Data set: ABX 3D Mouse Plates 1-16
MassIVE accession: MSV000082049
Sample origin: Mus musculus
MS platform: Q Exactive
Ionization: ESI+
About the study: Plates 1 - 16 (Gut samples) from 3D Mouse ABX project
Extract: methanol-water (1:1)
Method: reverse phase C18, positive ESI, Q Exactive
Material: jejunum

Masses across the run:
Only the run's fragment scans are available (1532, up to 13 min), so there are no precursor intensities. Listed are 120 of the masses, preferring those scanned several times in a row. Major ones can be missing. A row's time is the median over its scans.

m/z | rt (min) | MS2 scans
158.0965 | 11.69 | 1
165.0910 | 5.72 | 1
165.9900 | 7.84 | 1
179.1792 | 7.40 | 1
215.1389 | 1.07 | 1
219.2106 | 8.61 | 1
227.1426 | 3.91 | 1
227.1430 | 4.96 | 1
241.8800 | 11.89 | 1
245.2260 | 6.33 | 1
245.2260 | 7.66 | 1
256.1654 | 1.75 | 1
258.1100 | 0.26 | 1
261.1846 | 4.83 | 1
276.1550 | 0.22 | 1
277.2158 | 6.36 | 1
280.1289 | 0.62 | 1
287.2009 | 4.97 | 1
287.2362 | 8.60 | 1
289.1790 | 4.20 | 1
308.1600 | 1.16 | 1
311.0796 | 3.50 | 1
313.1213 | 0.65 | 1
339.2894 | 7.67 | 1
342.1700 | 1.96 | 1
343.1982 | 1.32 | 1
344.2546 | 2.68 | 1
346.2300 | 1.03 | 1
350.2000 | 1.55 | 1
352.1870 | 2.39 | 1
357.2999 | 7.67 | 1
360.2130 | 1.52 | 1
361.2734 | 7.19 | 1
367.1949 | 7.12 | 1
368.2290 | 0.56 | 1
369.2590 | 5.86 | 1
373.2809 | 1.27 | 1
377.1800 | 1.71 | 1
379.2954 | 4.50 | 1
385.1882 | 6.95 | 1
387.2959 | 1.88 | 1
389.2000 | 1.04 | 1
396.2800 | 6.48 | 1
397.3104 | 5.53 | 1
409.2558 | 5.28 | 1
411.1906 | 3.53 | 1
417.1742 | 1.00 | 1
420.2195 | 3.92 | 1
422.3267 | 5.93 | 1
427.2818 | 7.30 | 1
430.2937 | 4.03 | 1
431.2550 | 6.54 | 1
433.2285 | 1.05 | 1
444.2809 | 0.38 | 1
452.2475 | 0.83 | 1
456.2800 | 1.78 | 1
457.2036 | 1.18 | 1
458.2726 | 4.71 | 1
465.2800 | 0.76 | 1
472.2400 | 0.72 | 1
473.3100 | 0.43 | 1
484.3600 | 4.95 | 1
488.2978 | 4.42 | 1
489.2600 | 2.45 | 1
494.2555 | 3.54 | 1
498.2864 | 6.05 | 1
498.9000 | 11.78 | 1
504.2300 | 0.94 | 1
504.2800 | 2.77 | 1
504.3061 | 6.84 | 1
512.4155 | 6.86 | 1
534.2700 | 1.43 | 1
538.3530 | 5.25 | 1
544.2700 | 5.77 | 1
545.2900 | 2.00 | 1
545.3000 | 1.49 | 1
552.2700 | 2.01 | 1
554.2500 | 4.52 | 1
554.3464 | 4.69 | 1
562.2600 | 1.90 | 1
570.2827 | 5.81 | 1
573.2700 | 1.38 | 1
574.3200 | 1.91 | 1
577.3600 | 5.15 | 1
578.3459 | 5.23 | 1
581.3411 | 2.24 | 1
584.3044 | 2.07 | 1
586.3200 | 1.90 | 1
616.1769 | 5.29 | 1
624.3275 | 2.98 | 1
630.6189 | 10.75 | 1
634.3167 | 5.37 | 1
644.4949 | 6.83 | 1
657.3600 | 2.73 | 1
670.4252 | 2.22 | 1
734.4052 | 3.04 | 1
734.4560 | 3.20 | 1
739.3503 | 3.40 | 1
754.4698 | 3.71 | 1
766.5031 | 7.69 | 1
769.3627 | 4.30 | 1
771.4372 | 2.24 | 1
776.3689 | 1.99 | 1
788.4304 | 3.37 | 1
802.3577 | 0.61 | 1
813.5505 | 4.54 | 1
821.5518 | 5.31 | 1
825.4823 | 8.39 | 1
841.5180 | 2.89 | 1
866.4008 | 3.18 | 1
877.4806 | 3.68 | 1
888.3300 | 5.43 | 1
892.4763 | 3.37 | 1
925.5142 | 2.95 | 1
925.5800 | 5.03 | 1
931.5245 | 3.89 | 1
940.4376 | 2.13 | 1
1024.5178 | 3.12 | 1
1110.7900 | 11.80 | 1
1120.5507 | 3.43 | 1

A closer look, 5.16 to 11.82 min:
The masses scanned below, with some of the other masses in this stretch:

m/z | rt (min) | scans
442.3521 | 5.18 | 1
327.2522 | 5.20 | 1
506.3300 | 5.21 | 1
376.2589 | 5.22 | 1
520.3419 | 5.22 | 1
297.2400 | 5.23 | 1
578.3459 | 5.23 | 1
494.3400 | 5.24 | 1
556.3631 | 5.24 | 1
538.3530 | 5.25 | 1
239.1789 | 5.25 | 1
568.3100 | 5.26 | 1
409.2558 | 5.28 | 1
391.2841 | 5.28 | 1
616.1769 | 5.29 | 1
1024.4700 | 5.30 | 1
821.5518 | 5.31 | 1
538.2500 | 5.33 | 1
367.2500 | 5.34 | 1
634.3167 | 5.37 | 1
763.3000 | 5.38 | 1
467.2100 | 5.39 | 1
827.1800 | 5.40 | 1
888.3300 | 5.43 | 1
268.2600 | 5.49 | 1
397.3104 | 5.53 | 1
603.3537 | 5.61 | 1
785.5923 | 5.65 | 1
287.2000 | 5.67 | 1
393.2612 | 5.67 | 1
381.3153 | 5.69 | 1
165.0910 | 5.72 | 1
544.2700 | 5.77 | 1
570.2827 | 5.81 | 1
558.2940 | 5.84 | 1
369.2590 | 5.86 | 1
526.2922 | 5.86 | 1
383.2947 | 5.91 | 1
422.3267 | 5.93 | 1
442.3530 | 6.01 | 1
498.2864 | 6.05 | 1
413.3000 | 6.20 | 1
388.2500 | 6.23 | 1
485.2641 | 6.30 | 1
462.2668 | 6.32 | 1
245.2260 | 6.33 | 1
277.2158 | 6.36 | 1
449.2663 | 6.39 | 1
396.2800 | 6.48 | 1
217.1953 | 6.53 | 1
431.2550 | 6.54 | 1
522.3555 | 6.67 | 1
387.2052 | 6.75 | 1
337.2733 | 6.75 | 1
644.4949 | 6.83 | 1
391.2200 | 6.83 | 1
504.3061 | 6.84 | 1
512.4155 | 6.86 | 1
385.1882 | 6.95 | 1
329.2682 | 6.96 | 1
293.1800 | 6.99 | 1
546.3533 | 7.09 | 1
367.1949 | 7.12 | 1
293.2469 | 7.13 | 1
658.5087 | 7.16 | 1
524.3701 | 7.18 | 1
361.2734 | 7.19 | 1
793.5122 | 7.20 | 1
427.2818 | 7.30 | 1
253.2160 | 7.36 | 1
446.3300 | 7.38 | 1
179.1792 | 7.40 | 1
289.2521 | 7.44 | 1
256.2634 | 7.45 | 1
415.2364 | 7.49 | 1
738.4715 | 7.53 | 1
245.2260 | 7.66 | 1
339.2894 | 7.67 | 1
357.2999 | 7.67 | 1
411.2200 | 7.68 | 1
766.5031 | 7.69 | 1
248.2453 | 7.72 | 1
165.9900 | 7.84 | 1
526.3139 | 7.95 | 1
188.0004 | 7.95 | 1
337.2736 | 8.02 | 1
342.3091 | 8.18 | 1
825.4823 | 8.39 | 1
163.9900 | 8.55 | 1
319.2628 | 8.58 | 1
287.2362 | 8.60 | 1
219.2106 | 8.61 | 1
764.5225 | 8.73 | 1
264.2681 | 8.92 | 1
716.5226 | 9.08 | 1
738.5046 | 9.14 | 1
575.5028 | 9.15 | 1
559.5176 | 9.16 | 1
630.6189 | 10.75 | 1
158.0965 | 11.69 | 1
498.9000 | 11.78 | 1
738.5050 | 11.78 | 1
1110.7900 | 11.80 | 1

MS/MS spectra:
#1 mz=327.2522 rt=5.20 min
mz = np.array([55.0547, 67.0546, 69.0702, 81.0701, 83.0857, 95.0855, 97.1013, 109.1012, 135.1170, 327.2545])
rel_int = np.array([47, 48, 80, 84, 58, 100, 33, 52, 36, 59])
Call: Ion formula C19H35O4+; adduct and structure open.

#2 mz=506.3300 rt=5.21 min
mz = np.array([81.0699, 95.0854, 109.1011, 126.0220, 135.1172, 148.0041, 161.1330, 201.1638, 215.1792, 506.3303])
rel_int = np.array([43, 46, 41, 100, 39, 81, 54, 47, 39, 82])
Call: Assigned ions: 201.1638 C15H21+, 161.1330 C12H17+, 126.0220 C2H8NO3S+. [M+H-2H2O]+ of C29H51NO6S; a weak lead is 3alpha,7alpha-dihydroxy-5beta-cholestan-26-oyl taurine, CC(CCCC(C)C1CCC2C3C(O)CC4CC(O)CCC4(C)C3CCC12C)C(=O)NCCS(=O)(=O)O or something close to it. Class: Steroids and steroid derivatives.
Possible structures for C29H51NO6S [M+H-2H2O]+ (probability):
  0.39 3alpha,7alpha-dihydroxy-5beta-cholestan-26-oyl taurine, CC(CCCC(C)C1CCC2C3C(O)CC4CC(O)CCC4(C)C3CCC12C)C(=O)NCCS(=O)(=O)O
  0.61 not listed

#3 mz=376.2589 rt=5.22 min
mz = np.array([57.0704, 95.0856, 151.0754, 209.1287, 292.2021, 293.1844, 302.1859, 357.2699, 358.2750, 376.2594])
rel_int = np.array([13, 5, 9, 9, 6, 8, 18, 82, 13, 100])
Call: Peaks explained: 302.1859 C17H24N3O2+, 292.2021 C16H26N3O2+, 209.1287 C11H17N2O2+, 151.0754 C9H11O2+, 95.0856 C7H11+, 57.0704 C4H9+. Ion formula probably C21H34N3O3+.

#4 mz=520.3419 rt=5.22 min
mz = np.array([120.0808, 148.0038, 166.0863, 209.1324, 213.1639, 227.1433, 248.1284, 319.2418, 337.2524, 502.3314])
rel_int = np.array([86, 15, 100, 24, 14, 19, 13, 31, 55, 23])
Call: Assigned product ions: 337.2524 C24H33O+, 319.2418 C24H31+, 166.0863 C9H12NO2+, 120.0808 C8H10N+. Likely Phe-CA, CC(CCC(=O)NC(Cc1ccccc1)C(=O)O)C1CCC2C3C(O)CC4CC(O)CCC4(C)C3CC(O)C12C (C33H49NO6, [M+H-2H2O]+). Class: Steroids and steroid derivatives.
Possible structures for C33H49NO6 [M+H-2H2O]+ (probability):
  0.86 Phe-CA, CC(CCC(=O)NC(Cc1ccccc1)C(=O)O)C1CCC2C3C(O)CC4CC(O)CCC4(C)C3CC(O)C12C
  0.14 not listed

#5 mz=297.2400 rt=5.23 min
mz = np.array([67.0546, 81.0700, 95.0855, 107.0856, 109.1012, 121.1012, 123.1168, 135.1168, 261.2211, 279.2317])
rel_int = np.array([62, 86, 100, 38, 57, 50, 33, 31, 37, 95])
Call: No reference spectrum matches. Formula: undetermined. Low-mass fragments fit 95.0855 C7H11+, 81.0700 C6H9+, 67.0546 C5H7+.

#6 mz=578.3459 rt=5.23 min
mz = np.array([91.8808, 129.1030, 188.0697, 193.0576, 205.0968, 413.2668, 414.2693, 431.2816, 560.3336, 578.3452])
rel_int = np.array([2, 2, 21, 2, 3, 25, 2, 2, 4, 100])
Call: [M+Na]+ of C33H49NO6; probably Phe-CA, CC(CCC(=O)NC(Cc1ccccc1)C(=O)O)C1CCC2C3C(O)CC4CC(O)CCC4(C)C3CC(O)C12C or a near isomer. Class: Steroids and steroid derivatives. A better scan would help confirm this.
Possible structures for C33H49NO6 [M+Na]+ (probability):
  0.10 Phe-CA, CC(CCC(=O)NC(Cc1ccccc1)C(=O)O)C1CCC2C3C(O)CC4CC(O)CCC4(C)C3CC(O)C12C
  0.90 not listed

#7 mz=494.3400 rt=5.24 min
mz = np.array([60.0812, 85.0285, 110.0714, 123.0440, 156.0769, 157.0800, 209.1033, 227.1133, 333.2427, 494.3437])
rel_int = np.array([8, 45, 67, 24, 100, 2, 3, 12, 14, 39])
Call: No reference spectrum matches. Tentative formulas, best first: C27H48N3O3S+, score 0.10. Low-mass fragments fit 156.0769 C6H10N3O2+, 123.0440 C7H7O2+, 110.0714 C5H8N3+, 85.0285 C4H5O2+, 60.0812 C3H10N+. Possible markers: 110.0714 (histidine immonium), 85.0285 (the acylcarnitine marker).

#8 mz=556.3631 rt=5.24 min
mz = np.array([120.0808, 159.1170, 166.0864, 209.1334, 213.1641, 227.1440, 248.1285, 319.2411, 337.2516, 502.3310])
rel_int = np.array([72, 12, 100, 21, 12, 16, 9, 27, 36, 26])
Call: Comes out with scan 4, and the two masses fit one molecule, C33H49NO6, as [M+H-2H2O]+ there and [M+H]+ here. Marker ions: 120.0808 phenylalanine immonium. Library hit: Phe-CA; C33H49NO6; [M+H]+; C1(O)CCC2(C)C(C1)CC(O)C1C2CC(O)C2(C)C(C(C)CCC(=O)NC(Cc3ccccc3)C(=O)O)CCC12.

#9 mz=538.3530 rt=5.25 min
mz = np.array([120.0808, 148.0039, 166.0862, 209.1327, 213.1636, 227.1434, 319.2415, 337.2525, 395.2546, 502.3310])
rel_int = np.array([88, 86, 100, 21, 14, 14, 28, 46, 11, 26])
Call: Elutes with scan 4, and the two masses fit one molecule, C33H49NO6, as [M+H-2H2O]+ there and [M+H-H2O]+ here. Assigned ions: 337.2525 C24H33O+, 166.0862 C9H12NO2+, 120.0808 C8H10N+. [M+H-H2O]+ of C33H49NO6; a weak lead is Phe-CA, CC(CCC(=O)NC(Cc1ccccc1)C(=O)O)C1CCC2C3C(O)CC4CC(O)CCC4(C)C3CC(O)C12C or something close to it. Class: Steroids and steroid derivatives.
Possible structures for C33H49NO6 [M+H-H2O]+ (probability):
  0.17 Phe-CA, CC(CCC(=O)NC(Cc1ccccc1)C(=O)O)C1CCC2C3C(O)CC4CC(O)CCC4(C)C3CC(O)C12C
  0.83 not listed

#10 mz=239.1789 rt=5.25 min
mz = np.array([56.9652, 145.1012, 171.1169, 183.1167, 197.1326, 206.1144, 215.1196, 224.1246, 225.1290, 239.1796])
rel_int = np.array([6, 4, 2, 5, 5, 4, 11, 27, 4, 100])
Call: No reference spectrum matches. Formula: undetermined. Mass differences fit C3H6 to 197.1326, C4H8 to 183.1167. Low-mass fragments fit 171.1169 C13H15+, 145.1012 C11H13+.

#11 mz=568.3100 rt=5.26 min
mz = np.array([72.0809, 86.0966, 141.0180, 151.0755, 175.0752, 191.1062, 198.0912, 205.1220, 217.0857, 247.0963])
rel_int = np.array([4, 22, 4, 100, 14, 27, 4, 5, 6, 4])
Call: Fragments: 217.0857 C13H13O3+, 191.1062 C12H15O2+, 175.0752 C11H11O2+, 151.0755 C9H11O2+. Ion formula probably C29H46NO10+.

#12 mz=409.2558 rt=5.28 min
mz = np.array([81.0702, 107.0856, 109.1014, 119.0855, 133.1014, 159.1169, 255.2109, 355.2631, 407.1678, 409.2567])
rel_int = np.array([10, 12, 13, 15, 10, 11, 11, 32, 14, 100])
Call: Ion formula probably C21H38NaO6+. This ion alone may not settle the call.

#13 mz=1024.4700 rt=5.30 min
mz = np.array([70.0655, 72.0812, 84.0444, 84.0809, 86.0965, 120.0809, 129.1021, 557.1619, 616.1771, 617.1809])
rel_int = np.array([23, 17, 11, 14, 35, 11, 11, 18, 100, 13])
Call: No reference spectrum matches. Formula: undetermined. Low-mass fragments fit 120.0809 C8H10N+, 86.0965 C5H12N+, 84.0809 C5H10N+, 72.0812 C4H10N+, 70.0655 C4H8N+. Possible markers: 86.0965 (leucine or isoleucine immonium), 70.0655 (proline immonium).

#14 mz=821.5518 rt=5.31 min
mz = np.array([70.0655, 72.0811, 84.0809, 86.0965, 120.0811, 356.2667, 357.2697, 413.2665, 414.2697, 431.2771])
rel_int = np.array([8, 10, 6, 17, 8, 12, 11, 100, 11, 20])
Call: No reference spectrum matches. Formula: undetermined. Low-mass fragments fit 120.0811 C8H10N+, 86.0965 C5H12N+, 84.0809 C5H10N+, 72.0811 C4H10N+, 70.0655 C4H8N+. Possible markers: 86.0965 (leucine or isoleucine immonium).

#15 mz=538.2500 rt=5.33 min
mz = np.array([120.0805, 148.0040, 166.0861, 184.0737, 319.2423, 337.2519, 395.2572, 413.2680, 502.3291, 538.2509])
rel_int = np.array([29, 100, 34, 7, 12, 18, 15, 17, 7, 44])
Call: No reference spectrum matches. Formula: undetermined. Low-mass fragments fit 120.0805 C8H10N+. Possible markers: 120.0805 (phenylalanine immonium).

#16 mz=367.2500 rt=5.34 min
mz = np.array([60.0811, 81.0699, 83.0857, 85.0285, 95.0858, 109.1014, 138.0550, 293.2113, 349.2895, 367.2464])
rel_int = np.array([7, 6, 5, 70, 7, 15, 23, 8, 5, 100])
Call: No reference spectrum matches. Formula: undetermined. Low-mass fragments fit 138.0550 C7H8NO2+, 109.1014 C8H13+, 95.0858 C7H11+, 85.0285 C4H5O2+, 60.0811 C3H10N+. Possible markers: 85.0285 (the acylcarnitine marker).

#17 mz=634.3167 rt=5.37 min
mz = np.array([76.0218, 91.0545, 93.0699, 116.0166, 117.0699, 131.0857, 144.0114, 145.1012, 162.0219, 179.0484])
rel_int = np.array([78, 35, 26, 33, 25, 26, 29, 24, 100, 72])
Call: Ion C32H48N3O8S+, likely [M+H]+ of C32H47N3O8S; structure open. Class: Carboxylic acids and derivatives.
Possible structures for C32H47N3O8S [M+H]+ (probability):
  0.07 CCCCCCC(CCC=CC=CC=CC=CC=CC=CC(=O)O)NC(CCC(=O)NC(CS)C(=O)NCC(=O)O)C(=O)O
  0.06 CCCCCCCCCC=CC=CC=C(C=CC=CC=CC(=O)O)NC(CCC(=O)NC(CS)C(=O)NCC(=O)O)C(=O)O
  0.05 CCCCCCC(CCC=CC=CC=CC=CC=CC=CC(=O)O)N(CC(=O)O)C(=O)C(CS)NC(=O)CCC(N)C(=O)O
  0.03 CCCCCCCCCC=CC=CC=C(C=CC=CC=CC(=O)O)N(CC(=O)O)C(=O)C(CS)NC(=O)CCC(N)C(=O)O
  0.79 not listed

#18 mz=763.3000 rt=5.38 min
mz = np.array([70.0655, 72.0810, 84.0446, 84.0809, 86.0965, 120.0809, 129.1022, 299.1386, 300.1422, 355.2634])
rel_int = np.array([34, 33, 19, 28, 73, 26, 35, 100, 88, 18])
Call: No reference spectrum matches. Formula: undetermined. Low-mass fragments fit 120.0809 C8H10N+, 86.0965 C5H12N+, 84.0809 C5H10N+, 72.0810 C4H10N+, 70.0655 C4H8N+. Possible markers: 120.0809 (phenylalanine immonium), 86.0965 (leucine or isoleucine immonium), 84.0809 (lysine or pipecolate immonium).

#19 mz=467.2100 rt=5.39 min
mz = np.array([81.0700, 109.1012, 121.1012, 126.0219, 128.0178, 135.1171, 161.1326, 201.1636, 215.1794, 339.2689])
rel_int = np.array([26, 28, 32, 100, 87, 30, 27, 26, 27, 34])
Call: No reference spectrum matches. Formula: undetermined. Low-mass fragments fit 161.1326 C12H17+, 135.1171 C10H15+, 121.1012 C9H13+, 109.1012 C8H13+, 81.0700 C6H9+.

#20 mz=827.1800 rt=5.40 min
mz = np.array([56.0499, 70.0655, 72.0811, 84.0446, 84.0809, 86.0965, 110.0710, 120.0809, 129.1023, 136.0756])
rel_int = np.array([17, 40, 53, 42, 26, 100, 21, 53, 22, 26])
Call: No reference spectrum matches. Formula: undetermined. Low-mass fragments fit 120.0809 C8H10N+, 86.0965 C5H12N+, 84.0446 C4H6NO+, 72.0811 C4H10N+, 70.0655 C4H8N+. Possible markers: 120.0809 (phenylalanine immonium), 86.0965 (leucine or isoleucine immonium), 84.0446 (glutamate or glutamine fragment).

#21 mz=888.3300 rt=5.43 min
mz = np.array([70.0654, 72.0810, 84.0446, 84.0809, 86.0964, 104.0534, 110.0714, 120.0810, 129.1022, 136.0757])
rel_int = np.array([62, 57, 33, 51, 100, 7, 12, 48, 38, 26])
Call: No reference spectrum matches. Formula: undetermined. Low-mass fragments fit 120.0810 C8H10N+, 86.0964 C5H12N+, 84.0809 C5H10N+, 72.0810 C4H10N+, 70.0654 C4H8N+. Possible markers: 120.0810 (phenylalanine immonium), 86.0964 (leucine or isoleucine immonium), 84.0809 (lysine or pipecolate immonium).

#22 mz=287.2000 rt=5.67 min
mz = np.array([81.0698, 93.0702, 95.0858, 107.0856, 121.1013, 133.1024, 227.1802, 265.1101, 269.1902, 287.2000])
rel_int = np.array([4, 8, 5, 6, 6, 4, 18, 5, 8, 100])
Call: Ion formula C19H27O2+; adduct and structure open.

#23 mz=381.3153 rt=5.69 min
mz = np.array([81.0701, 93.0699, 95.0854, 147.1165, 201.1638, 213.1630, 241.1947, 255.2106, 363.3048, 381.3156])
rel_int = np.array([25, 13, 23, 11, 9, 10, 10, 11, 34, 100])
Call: Ion formula C27H41O+; adduct and structure open. Class: Steroids and steroid derivatives.
Possible structures (probability):
  0.25 Secalciferol, C=C1CCC(O)CC1=CC=C1CCCC2(C)C1CCC2C(C)CCC(O)C(C)(C)O as [M+H-2H2O]+
  0.09 3-hydroxy-5-cholestenoic acid, CC(CCCC(C)C1CCC2C3CC=C4CC(O)CCC4(C)C3CCC12C)C(=O)O as [M+H-2H2O]+
  0.06 CC(C=CC1CC1C)C1CCC2C3=CC=C4CC(O)CCC4(C)C3CCC21C as [M+H]+
  0.03 C=C1CCC(O)CC1=CC=C1CCCC2(C)C1CCC2C(C)CCCC(C)(O)CO as [M+H-2H2O]+
  0.03 C=CC(=O)CCCC(C)C1CCC2C3C(O)CC4CC(O)CCC4(C)C3CCC12C as [M+H-2H2O]+
  0.54 not listed

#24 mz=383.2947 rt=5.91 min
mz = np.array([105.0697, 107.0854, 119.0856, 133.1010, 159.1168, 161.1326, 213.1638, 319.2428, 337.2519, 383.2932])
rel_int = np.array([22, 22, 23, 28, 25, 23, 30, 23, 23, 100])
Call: Ion C26H39O2+, likely [M+H-2H2O]+ of C26H42O4; structure open. Class: Steroids and steroid derivatives.
Possible structures for C26H42O4 [M+H-2H2O]+ (probability):
  0.15 CCOC(=O)CCC(C)C1CCC2C3C(O)CC4=CC(O)CCC4(C)C3CCC12C (in silico)
  0.85 not listed

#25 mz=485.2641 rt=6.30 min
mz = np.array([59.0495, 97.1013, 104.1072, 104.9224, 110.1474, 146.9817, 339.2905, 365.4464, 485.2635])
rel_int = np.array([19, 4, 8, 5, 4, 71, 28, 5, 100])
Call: Ion formula C23H43NaO7P+; adduct and structure open. This ion alone may not settle the call.

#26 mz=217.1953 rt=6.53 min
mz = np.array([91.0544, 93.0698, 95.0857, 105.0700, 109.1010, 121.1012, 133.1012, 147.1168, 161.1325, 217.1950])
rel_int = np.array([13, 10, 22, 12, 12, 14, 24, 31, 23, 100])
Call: Assigned product ions: 161.1325 C12H17+, 147.1168 C11H15+, 133.1012 C10H13+. Ion formula C16H25+; adduct and structure open.

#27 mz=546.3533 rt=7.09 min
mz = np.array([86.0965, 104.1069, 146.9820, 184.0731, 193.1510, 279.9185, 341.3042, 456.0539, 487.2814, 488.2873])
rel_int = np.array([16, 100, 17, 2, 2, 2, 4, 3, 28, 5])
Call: Fragment formulas: 487.2814 C23H45NaO7P+, 146.9820 C2H5NaO4P+, 104.1069 C5H14NO+, 86.0965 C5H12N+. Ion C26H54NNaO7P+, likely [M+Na]+ of C26H54NO7P; structure open. Class: Glycerophospholipids.

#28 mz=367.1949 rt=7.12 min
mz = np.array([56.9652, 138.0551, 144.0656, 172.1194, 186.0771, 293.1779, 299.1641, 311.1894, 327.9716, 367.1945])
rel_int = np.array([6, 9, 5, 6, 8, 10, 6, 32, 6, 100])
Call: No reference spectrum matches. Formula: undetermined. Low-mass fragments fit 172.1194 C6H14N5O+, 144.0656 C6H10NO3+, 138.0551 C7H8NO2+.

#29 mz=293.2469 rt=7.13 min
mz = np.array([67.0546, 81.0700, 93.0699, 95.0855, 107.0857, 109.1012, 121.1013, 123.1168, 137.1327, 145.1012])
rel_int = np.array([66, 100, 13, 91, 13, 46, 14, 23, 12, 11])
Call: Assigned product ions: 123.1168 C9H15+, 121.1013 C9H13+, 109.1012 C8H13+, 95.0855 C7H11+, 81.0700 C6H9+, 67.0546 C5H7+. A weak lead: FA 18:3 methyl ester, C19H32O2, [M+H]+.

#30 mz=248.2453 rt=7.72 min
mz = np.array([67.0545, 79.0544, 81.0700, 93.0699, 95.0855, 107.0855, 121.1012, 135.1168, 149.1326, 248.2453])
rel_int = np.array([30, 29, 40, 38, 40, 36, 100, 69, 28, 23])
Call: Ion formula probably C18H31+. What was isolated is the M+1 isotope of that ion.

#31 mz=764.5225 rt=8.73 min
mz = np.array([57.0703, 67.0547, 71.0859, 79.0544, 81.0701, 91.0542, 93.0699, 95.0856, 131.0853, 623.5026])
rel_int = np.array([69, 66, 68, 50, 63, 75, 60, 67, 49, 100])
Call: Assigned product ions: 91.0542 C7H7+, 71.0859 C5H11+, 57.0703 C4H9+. Ion formula C43H75NO8P+; adduct and structure open. Class: Glycerophospholipids.

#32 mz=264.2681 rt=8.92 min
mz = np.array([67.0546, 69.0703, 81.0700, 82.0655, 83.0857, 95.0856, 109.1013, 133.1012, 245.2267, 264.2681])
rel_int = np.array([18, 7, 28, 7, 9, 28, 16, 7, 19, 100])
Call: Probably FA 18:1 amide, C18H35NO, as [M+H-H2O]+.

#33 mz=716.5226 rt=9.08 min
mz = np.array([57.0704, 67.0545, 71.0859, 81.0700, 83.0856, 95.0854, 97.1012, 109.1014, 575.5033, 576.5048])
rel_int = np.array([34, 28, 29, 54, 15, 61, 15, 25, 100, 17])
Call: PE 34:2, C39H74NO8P, [M+H]+; phosphatidylethanolamine by its class-specific fragments.

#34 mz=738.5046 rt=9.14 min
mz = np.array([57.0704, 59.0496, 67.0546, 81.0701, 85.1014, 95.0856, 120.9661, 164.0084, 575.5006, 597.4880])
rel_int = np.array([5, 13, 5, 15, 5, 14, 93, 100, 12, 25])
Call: Comes out with scan 33, and together they fit one molecule, C39H74NO8P, as [M+H]+ there and [M+Na]+ here. That would make the ion C39H74NNaO8P+.

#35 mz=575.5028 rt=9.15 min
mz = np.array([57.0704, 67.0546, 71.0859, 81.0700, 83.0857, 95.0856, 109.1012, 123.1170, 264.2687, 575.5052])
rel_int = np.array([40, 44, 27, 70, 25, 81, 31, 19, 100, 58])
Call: Ion formula C37H67O4+; adduct and structure open. Class: Glycerolipids.

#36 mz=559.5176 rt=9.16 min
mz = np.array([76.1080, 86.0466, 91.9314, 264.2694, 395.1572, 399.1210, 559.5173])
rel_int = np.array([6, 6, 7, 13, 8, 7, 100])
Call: Ion formula C34H68N2NaO2+; adduct and structure open. This ion alone may not settle the call.

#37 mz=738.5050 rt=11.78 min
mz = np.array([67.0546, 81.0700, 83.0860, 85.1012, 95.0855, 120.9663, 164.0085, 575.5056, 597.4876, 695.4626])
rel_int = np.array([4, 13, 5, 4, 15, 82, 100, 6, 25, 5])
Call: Assigned product ions: 695.4626 C37H69NaO8P+, 575.5056 C37H67O4+, 164.0085 C2H8NNaO4P+, 95.0855 C7H11+, 83.0860 C6H11+, 81.0700 C6H9+. Ion C39H74NNaO8P+, likely [M+Na]+ of C39H74NO8P; structure open. Class: Glycerophospholipids.

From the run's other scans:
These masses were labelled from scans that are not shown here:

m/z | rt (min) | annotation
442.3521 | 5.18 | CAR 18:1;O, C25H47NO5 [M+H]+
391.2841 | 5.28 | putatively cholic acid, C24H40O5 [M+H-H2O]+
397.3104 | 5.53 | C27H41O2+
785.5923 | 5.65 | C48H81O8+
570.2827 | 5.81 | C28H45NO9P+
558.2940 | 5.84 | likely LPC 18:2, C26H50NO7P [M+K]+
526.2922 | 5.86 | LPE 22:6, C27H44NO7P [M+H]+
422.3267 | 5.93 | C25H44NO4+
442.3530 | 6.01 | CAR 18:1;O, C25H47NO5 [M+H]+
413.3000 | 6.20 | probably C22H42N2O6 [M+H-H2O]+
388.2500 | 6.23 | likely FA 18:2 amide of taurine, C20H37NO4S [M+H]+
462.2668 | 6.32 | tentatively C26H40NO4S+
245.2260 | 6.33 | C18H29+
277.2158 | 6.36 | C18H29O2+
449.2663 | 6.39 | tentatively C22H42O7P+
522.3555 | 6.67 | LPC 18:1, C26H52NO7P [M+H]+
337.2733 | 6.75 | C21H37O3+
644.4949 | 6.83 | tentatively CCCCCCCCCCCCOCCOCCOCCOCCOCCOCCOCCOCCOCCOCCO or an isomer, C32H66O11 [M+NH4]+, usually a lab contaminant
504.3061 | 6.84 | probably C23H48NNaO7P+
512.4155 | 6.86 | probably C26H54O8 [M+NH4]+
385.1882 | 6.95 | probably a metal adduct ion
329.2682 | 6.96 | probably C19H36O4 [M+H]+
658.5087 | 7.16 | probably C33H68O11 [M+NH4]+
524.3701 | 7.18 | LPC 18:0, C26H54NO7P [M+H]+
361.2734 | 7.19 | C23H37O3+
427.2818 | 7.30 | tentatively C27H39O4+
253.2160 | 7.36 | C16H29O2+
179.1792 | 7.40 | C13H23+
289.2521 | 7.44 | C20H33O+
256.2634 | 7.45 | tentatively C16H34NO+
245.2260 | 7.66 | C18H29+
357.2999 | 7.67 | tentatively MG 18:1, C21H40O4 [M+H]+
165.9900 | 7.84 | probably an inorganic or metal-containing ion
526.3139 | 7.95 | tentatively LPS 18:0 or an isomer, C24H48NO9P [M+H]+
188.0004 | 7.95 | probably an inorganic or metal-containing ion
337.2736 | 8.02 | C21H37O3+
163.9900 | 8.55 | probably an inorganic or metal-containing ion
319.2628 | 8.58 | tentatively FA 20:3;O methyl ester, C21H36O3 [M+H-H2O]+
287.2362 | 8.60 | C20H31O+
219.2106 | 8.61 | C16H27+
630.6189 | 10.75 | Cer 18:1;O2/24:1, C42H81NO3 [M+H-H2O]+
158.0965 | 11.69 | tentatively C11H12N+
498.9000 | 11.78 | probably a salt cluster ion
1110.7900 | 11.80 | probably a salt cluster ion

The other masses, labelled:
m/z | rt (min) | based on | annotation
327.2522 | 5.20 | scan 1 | C19H35O4+
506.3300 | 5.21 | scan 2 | tentatively 3alpha,7alpha-dihydroxy-5beta-cholestan-26-oyl taurine or an isomer, C29H51NO6S [M+H-2H2O]+
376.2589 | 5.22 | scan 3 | tentatively C21H34N3O3+
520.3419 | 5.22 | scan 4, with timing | probably [M+H-2H2O]+ of the molecule that gives 556.3631 (putatively Phe-CA)
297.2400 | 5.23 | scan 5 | not assigned
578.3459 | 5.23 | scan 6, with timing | probably [M+Na]+ of the molecule that gives 556.3631 (putatively Phe-CA)
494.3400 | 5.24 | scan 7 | not assigned
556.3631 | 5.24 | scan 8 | putatively Phe-CA, C33H49NO6 [M+H]+
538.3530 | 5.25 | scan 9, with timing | probably [M+H-H2O]+ of the molecule that gives 556.3631 (putatively Phe-CA)
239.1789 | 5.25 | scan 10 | not assigned
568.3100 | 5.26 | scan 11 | tentatively C29H46NO10+
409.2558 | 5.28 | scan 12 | tentatively C21H38NaO6+
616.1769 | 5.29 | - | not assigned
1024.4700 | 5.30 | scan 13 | not assigned
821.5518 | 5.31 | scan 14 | not assigned
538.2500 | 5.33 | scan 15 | not assigned
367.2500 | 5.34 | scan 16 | not assigned
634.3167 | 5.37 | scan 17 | probably C32H47N3O8S [M+H]+
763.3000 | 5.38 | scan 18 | not assigned
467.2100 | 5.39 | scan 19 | not assigned
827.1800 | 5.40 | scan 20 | not assigned
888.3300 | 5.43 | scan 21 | not assigned
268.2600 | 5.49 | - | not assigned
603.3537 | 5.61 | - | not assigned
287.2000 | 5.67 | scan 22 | C19H27O2+
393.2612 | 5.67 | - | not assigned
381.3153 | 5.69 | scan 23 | C27H41O+
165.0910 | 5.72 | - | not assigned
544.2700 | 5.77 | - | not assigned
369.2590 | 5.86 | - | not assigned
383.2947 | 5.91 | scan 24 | probably C26H42O4 [M+H-2H2O]+
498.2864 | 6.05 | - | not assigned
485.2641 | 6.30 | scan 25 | probably C23H43NaO7P+
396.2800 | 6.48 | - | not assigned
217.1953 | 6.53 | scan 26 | C16H25+
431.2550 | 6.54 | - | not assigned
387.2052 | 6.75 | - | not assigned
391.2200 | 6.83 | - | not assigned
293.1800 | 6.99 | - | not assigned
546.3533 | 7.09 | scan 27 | probably C26H54NO7P [M+Na]+
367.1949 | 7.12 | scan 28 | not assigned
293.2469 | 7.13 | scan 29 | tentatively FA 18:3 methyl ester, C19H32O2 [M+H]+
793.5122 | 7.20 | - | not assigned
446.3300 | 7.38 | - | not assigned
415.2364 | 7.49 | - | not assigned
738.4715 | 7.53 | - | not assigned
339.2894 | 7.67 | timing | probably [M+H-H2O]+ of the molecule that gives 357.2999 (tentatively MG 18:1)
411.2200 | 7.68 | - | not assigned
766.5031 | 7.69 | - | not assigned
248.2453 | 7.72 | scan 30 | perhaps an isotope peak of C18H31+
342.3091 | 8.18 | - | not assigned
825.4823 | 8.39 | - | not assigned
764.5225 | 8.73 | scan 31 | C43H75NO8P+
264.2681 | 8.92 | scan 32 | likely FA 18:1 amide, C18H35NO [M+H-H2O]+, usually a lab contaminant
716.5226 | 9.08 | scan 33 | PE 34:2, C39H74NO8P [M+H]+
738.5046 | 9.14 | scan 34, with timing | probably [M+Na]+ of the molecule that gives 716.5226 (PE 34:2)
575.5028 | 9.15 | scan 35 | C37H67O4+
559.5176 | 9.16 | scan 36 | probably C34H68N2NaO2+
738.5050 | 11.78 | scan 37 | probably C39H74NO8P [M+Na]+

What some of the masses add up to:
- At 5.24 min, 4 masses probably come from one molecule, putatively Phe-CA (C33H49NO6): 556.3631 [M+H]+, 578.3459 [M+Na]+, 538.3530 [M+H-H2O]+ and 520.3419 [M+H-2H2O]+.
- At 7.67 min, 2 masses probably come from one molecule, tentatively MG 18:1 (C21H40O4): 357.2999 [M+H]+ and 339.2894 [M+H-H2O]+.
- At 9.08 min, 2 masses probably come from one molecule, PE 34:2 (C39H74NO8P): 716.5226 [M+H]+ and 738.5046 [M+Na]+.